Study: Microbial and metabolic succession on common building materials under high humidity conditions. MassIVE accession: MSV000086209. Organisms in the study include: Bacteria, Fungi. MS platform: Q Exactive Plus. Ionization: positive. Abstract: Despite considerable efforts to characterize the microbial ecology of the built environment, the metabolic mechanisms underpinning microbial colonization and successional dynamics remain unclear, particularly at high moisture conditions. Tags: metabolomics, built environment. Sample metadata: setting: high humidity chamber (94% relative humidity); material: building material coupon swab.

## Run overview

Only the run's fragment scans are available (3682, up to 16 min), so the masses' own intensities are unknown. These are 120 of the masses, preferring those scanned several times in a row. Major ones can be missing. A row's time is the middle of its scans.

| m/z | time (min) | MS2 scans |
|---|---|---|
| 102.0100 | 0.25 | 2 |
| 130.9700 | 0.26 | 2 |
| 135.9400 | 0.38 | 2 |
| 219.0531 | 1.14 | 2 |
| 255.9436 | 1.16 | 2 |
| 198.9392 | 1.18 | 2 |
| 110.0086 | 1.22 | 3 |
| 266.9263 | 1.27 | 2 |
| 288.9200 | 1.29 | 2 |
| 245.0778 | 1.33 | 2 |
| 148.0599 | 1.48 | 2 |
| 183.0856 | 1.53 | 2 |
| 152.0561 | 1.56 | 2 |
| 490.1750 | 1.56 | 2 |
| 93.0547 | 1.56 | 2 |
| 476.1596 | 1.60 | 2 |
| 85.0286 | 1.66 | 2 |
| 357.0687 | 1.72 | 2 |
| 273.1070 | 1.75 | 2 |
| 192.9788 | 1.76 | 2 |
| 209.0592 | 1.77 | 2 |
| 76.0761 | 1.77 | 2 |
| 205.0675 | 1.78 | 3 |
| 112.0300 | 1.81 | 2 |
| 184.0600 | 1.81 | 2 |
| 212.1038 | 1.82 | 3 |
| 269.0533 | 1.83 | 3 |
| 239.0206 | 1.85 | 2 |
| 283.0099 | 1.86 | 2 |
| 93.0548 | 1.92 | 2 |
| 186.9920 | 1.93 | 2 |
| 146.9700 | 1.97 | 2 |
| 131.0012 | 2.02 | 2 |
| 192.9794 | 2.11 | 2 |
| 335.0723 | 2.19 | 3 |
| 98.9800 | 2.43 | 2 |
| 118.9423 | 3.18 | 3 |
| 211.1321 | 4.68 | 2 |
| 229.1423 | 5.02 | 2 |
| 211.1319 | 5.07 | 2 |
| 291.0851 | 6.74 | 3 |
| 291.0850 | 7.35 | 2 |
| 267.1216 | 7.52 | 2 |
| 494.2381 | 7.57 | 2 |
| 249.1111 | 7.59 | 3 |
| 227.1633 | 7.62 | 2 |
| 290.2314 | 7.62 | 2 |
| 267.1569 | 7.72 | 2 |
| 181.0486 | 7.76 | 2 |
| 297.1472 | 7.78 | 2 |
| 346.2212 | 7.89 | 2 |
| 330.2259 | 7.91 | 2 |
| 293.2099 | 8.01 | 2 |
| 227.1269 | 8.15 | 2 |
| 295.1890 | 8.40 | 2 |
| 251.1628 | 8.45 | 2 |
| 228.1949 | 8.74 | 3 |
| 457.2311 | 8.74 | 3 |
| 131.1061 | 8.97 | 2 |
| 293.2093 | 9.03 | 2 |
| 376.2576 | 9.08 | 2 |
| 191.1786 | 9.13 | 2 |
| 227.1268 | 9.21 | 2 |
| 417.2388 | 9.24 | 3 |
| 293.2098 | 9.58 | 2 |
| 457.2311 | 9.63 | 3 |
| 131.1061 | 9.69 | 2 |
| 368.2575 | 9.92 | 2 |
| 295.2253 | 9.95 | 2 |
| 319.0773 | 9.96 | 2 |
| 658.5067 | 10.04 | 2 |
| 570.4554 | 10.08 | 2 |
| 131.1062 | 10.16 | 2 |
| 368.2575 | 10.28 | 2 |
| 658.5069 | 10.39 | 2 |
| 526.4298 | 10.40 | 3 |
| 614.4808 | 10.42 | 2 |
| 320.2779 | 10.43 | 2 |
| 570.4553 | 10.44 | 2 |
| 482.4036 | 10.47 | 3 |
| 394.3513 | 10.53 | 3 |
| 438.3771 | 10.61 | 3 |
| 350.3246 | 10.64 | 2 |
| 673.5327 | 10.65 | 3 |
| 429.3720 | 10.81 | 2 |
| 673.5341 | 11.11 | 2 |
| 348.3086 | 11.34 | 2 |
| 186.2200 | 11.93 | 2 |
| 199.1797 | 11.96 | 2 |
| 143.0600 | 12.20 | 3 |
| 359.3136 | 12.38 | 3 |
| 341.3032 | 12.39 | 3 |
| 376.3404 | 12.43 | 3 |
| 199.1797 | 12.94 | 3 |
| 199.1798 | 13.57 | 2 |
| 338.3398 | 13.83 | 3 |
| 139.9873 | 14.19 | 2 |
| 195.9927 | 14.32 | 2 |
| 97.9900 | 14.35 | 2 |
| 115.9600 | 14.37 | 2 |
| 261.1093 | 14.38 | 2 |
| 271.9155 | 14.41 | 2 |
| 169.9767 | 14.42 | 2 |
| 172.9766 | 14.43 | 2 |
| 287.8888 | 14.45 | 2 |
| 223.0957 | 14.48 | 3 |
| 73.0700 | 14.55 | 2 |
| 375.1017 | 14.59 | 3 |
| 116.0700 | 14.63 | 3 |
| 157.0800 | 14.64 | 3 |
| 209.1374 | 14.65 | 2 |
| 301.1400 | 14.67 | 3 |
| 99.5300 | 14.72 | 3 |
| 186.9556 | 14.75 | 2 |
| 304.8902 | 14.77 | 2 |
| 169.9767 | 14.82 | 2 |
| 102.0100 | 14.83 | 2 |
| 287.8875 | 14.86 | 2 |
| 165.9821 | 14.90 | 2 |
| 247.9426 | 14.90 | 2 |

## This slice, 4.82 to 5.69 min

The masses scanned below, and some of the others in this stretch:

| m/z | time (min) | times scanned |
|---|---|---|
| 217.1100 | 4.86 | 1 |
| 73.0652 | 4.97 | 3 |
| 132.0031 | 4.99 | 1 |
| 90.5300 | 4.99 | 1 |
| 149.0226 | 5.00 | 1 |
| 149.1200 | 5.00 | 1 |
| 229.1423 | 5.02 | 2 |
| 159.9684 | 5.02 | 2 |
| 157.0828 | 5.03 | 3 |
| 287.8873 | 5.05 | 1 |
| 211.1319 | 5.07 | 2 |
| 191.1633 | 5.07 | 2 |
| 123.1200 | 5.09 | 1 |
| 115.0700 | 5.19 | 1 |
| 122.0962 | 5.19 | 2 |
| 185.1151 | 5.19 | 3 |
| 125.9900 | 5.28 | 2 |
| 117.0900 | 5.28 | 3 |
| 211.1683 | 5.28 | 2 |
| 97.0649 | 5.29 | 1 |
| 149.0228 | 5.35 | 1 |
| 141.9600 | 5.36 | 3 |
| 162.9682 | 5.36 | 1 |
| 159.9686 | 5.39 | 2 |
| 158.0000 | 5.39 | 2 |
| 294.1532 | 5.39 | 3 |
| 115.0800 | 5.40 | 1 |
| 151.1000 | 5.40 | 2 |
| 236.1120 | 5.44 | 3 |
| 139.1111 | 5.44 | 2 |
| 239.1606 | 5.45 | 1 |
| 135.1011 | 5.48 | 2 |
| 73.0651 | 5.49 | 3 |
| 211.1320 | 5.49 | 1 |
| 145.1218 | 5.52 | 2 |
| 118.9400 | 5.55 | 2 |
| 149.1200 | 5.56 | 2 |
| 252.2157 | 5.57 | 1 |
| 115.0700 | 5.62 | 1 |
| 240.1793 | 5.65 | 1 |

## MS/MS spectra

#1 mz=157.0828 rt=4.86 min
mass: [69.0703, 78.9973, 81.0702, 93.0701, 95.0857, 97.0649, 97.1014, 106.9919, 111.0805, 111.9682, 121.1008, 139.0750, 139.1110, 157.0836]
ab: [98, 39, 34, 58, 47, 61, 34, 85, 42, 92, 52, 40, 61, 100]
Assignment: Ion formula probably C6H14NaO3+. Another ion of the same compound would help confirm this. Some main peaks are unassigned, so the spectrum may be mixed.

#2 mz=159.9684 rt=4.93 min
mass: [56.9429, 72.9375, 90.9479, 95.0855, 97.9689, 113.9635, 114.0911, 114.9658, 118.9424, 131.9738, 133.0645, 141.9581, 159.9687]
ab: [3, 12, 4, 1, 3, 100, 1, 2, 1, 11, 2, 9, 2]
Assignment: Reads as inorganic or metal-containing ion.

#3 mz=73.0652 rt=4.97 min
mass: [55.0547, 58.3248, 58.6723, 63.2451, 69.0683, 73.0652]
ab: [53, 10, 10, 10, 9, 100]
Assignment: The ion is C4H9O+.
Ranked candidates for C4H8O [M+H]+: 2-methylpropanal, CC(C)C=O 14%; Butanone, CCC(C)=O 7%; Butanal, CCCC=O 4%; something else 75%
Peak formulas, by exact mass: 73.0652: C4H9O+ (precursor); 55.0547: C4H7+

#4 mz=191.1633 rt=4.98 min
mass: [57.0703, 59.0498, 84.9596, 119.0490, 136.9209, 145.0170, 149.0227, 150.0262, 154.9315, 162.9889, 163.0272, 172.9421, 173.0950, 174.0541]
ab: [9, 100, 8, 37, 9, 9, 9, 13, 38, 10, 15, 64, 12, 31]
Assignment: Ion formula probably C10H23O3+. Some main peaks are unassigned, so the spectrum may be mixed.

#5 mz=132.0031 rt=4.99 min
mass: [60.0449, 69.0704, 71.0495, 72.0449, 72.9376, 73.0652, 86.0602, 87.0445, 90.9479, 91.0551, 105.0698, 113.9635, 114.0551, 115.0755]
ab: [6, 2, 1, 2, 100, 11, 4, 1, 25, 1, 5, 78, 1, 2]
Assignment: Not annotated.

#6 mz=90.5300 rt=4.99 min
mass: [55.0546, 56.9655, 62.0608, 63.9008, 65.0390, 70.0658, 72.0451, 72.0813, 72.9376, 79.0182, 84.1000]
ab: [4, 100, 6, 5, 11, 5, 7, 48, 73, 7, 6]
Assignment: Unassigned.

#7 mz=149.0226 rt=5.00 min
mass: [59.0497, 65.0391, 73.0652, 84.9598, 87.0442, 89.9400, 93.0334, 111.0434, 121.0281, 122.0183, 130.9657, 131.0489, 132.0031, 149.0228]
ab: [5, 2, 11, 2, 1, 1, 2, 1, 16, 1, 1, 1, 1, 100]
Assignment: The ion is C8H5O3+. This scan alone may not settle the call.
Peak formulas, by exact mass: 149.0228: C8H5O3+ (precursor); 121.0281: C7H5O2+; 93.0334: C6H5O+; 65.0391: C5H5+

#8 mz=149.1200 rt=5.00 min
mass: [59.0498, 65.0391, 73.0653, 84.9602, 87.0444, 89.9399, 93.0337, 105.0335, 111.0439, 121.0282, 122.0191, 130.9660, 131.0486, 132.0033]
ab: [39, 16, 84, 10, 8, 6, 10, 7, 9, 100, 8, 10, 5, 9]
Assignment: Unassigned.

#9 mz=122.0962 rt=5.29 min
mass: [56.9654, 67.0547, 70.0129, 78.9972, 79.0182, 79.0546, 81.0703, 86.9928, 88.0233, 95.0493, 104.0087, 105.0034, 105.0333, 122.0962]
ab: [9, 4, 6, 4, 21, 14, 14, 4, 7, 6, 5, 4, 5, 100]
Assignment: The ion is C8H12N+. This scan alone may not settle the call.

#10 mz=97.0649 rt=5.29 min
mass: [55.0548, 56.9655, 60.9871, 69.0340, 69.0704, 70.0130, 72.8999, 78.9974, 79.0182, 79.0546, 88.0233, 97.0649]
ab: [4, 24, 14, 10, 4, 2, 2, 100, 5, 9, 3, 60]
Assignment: Ion formula probably C6H9O+. Possibly formed in the source.

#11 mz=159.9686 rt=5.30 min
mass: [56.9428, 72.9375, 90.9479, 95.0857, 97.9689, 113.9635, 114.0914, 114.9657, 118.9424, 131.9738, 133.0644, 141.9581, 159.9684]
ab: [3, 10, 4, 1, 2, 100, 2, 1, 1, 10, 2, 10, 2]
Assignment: Reads as inorganic or metal-containing ion.

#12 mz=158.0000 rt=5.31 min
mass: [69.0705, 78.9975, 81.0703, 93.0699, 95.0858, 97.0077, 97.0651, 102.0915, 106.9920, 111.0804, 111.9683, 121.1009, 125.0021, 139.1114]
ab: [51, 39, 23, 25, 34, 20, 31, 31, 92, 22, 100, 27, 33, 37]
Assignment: Unassigned.

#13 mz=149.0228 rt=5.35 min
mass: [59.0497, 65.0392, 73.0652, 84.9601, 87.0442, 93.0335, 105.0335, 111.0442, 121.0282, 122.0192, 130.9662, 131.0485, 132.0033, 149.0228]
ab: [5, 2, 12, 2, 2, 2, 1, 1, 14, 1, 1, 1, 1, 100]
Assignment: The ion is C8H5O3+. This scan alone may not settle the call.

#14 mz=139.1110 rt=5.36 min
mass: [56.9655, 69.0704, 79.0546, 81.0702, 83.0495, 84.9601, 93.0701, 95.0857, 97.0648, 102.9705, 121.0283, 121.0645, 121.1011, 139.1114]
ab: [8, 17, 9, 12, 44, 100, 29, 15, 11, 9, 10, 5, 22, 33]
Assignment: The ion is C9H15O+.
Ranked candidates for C9H14O [M+H]+: Trans,cis-2,6-Nonadienal, CCC=CCCC=CC=O 14%; 7-methyloct-6-en-1-yn-3-ol, C#CC(O)CCC=C(C)C 5%; CC(C)C1C=CC(=O)CC1 5%; something else 76%
Peak formulas, by exact mass: 139.1114: C9H15O+ (precursor); 121.1011: C9H13+; 97.0648: C6H9O+; 95.0857: C7H11+; 93.0701: C7H9+; 83.0495: C5H7O+; 81.0702: C6H9+; 79.0546: C6H7+; 69.0704: C5H9+

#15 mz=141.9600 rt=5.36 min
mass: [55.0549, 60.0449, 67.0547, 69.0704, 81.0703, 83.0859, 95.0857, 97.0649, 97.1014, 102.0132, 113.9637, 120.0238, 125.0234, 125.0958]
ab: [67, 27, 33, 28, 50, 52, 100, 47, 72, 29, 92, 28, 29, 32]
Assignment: No annotation.

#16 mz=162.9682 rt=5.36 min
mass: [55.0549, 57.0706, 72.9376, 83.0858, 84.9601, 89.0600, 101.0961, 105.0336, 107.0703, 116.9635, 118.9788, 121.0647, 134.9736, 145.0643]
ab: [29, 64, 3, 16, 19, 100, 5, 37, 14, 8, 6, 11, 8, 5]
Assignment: No annotation.

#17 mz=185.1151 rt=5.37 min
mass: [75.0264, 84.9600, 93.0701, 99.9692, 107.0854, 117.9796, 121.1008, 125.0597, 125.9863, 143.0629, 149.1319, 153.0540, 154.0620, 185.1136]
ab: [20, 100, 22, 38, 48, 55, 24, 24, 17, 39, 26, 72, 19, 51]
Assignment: Fragments with one fitting formula: 121.1008 C9H13+.

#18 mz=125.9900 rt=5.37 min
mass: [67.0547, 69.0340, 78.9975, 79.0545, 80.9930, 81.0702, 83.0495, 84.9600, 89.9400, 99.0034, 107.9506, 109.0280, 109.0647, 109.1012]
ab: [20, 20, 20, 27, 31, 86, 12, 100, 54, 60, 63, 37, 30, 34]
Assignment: Unknown.

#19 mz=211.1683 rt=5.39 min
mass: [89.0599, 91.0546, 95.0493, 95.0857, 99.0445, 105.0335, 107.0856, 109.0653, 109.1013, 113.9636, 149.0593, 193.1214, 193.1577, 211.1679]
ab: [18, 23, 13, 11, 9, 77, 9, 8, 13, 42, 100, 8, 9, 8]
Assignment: C13H23O2+; most likely C13H22O2 as [M+H]+. No structure assigned.

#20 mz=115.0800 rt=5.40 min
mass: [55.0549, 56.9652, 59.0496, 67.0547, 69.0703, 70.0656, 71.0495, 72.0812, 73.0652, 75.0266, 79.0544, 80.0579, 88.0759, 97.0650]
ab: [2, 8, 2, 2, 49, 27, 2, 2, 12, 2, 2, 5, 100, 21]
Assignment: Unassigned.

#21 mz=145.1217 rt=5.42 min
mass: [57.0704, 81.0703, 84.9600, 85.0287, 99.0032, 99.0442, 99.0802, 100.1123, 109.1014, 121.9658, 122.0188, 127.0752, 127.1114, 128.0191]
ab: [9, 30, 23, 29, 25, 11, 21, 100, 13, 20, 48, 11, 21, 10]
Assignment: C8H17O2+; most likely C8H16O2 as [M+H]+. No structure assigned. Some main peaks are unassigned, so the spectrum may be mixed.

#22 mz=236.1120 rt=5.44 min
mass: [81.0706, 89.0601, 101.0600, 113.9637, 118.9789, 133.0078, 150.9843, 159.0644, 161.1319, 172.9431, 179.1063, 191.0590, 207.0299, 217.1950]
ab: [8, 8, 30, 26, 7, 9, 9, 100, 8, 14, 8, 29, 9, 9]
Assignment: Tentatively triacetin, CC(=O)OCC(COC(C)=O)OC(C)=O (C9H14O6, [M+NH4]+).
Ranked candidates for C9H14O6 [M+NH4]+: triacetin, CC(=O)OCC(COC(C)=O)OC(C)=O 56%; 1,1-diacetyloxypropan-2-yl acetate, CC(=O)OC(C)C(OC(C)=O)OC(C)=O 7%; something else 37%
Peak formulas, by exact mass: 159.0644: C7H11O4+; 101.0600: C5H9O2+; 89.0601: C4H9O2+; 81.0706: C6H9+

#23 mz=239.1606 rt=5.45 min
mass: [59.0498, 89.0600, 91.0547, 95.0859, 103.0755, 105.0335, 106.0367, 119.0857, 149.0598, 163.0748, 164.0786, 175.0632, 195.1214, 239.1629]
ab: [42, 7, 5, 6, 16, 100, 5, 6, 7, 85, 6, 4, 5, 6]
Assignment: Ion formula probably C12H24NaO3+. Another ion of the same compound would help confirm this.

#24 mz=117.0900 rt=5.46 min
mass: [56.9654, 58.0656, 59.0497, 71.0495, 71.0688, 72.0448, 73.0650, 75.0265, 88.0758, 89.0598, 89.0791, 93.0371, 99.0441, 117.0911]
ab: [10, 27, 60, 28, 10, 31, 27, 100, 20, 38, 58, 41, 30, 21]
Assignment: The ion is C6H13O2+. Some main peaks are unassigned, so the spectrum may be mixed.

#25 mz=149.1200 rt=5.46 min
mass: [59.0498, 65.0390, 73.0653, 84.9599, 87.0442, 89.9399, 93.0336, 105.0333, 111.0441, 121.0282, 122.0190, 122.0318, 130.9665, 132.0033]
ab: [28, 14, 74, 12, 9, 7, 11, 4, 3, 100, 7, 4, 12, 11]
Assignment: Unknown.

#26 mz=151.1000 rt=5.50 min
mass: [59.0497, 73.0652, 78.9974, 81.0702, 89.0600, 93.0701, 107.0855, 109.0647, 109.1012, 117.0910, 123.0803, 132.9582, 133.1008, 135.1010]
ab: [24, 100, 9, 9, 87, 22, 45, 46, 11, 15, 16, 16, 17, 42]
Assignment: Fragments with one fitting formula: 109.1012 C8H13+, 107.0855 C8H11+, 93.0701 C7H9+, 81.0702 C6H9+.

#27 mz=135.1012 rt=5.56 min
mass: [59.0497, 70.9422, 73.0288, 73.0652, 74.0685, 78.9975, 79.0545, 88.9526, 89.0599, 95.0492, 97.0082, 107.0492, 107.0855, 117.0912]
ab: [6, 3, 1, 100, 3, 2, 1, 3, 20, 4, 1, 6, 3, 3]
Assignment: Likely 2-(2-Ethoxyethoxy)ethanol, CCOCCOCCO (C6H14O3, [M+H]+).
Ranked candidates for C6H14O3 [M+H]+: 2-(2-Ethoxyethoxy)ethanol, CCOCCOCCO 80%; something else 20%
Peak formulas, by exact mass: 89.0599: C4H9O2+; 73.0652: C4H9O+; 59.0497: C3H7O+

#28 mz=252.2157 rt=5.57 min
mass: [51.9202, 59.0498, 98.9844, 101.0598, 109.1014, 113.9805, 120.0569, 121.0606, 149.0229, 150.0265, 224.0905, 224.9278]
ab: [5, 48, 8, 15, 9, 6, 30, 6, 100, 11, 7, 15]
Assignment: Unknown.

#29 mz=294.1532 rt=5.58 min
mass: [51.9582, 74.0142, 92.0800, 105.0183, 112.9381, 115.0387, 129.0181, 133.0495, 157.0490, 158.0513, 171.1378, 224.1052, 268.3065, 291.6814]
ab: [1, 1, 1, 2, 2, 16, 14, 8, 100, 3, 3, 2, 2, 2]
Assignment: Likely Triethyl citrate, CCOC(=O)CC(O)(CC(=O)OCC)C(=O)OCC (C12H20O7, [M+NH4]+). Likely class: Carboxylic acids and derivatives.
Ranked candidates for C12H20O7 [M+NH4]+: Triethyl citrate, CCOC(=O)CC(O)(CC(=O)OCC)C(=O)OCC 88%; something else 12%
Peak formulas, by exact mass: 157.0490: C7H9O4+; 133.0495: C5H9O4+; 129.0181: C5H5O4+; 115.0387: C5H7O3+

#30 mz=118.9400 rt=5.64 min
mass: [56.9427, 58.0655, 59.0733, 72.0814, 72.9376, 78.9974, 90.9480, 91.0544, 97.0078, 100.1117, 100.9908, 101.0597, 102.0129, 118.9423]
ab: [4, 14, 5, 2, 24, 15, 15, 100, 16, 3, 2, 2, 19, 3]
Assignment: Unassigned.

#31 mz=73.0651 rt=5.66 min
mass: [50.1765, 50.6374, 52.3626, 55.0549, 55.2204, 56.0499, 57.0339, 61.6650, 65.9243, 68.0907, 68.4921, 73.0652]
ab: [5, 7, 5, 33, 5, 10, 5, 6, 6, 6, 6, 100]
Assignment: The ion is C4H9O+. This scan alone may not settle the call.

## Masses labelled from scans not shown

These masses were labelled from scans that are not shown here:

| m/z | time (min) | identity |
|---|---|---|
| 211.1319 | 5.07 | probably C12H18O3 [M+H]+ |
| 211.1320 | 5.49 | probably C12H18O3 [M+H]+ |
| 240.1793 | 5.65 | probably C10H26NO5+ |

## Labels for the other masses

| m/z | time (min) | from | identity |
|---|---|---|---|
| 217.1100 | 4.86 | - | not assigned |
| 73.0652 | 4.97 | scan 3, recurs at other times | C4H9O+ (perhaps background, or a peak's tail) |
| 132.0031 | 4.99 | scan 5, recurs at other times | not assigned (perhaps background, or a peak's tail) |
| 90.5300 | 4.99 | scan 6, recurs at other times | not assigned (perhaps background, or a peak's tail) |
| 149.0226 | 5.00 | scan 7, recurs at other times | probably C8H5O3+ (perhaps background, or a peak's tail) |
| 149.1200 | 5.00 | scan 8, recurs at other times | not assigned (perhaps background, or a peak's tail) |
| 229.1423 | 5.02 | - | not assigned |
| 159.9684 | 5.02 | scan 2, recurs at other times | probably an inorganic or metal-containing ion (perhaps background, or a peak's tail) |
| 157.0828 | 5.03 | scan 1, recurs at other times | tentatively C6H14NaO3+ (the spectrum may be mixed) (perhaps background, or a peak's tail) |
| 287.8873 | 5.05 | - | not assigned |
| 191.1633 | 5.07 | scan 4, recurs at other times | tentatively C10H23O3+ (the spectrum may be mixed) (perhaps background, or a peak's tail) |
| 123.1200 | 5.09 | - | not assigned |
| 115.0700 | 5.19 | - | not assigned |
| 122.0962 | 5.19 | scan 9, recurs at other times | probably C8H12N+ (perhaps background, or a peak's tail) |
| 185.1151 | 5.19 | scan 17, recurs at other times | not assigned (perhaps background, or a peak's tail) |
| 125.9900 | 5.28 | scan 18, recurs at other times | not assigned (perhaps background, or a peak's tail) |
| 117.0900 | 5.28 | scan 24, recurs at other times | probably C6H13O2+ (the spectrum may be mixed) (perhaps background, or a peak's tail) |
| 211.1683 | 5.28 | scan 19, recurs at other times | probably C13H22O2 [M+H]+ (perhaps background, or a peak's tail) |
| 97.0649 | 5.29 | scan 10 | tentatively C6H9O+ |
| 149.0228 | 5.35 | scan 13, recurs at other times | probably C8H5O3+ (perhaps background, or a peak's tail) |
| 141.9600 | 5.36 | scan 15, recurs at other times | not assigned (perhaps background, or a peak's tail) |
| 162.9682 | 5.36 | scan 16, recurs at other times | not assigned (perhaps background, or a peak's tail) |
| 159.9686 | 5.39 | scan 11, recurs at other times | probably an inorganic or metal-containing ion (perhaps background, or a peak's tail) |
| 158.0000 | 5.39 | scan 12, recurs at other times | not assigned (perhaps background, or a peak's tail) |
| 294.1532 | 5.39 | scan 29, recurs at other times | likely Triethyl citrate, C12H20O7 [M+NH4]+, usually a lab contaminant (perhaps background, or a peak's tail) |
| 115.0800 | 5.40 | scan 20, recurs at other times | not assigned (perhaps background, or a peak's tail) |
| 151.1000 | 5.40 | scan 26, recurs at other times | not assigned (perhaps background, or a peak's tail) |
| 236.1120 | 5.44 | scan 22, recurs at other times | tentatively triacetin, C9H14O6 [M+NH4]+ (perhaps background, or a peak's tail) |
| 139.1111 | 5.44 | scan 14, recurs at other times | C9H15O+ (perhaps background, or a peak's tail) |
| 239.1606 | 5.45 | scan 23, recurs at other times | tentatively C12H24NaO3+ (perhaps background, or a peak's tail) |
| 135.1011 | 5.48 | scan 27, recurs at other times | likely 2-(2-Ethoxyethoxy)ethanol, C6H14O3 [M+H]+, usually a lab contaminant (perhaps background, or a peak's tail) |
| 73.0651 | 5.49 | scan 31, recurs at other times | probably C4H9O+ (perhaps background, or a peak's tail) |
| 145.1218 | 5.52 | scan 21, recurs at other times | probably C8H16O2 [M+H]+ (the spectrum may be mixed) (perhaps background, or a peak's tail) |
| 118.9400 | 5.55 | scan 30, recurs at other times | not assigned (perhaps background, or a peak's tail) |
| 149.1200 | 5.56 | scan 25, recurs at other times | not assigned (perhaps background, or a peak's tail) |
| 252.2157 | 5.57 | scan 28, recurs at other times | not assigned (perhaps background, or a peak's tail) |
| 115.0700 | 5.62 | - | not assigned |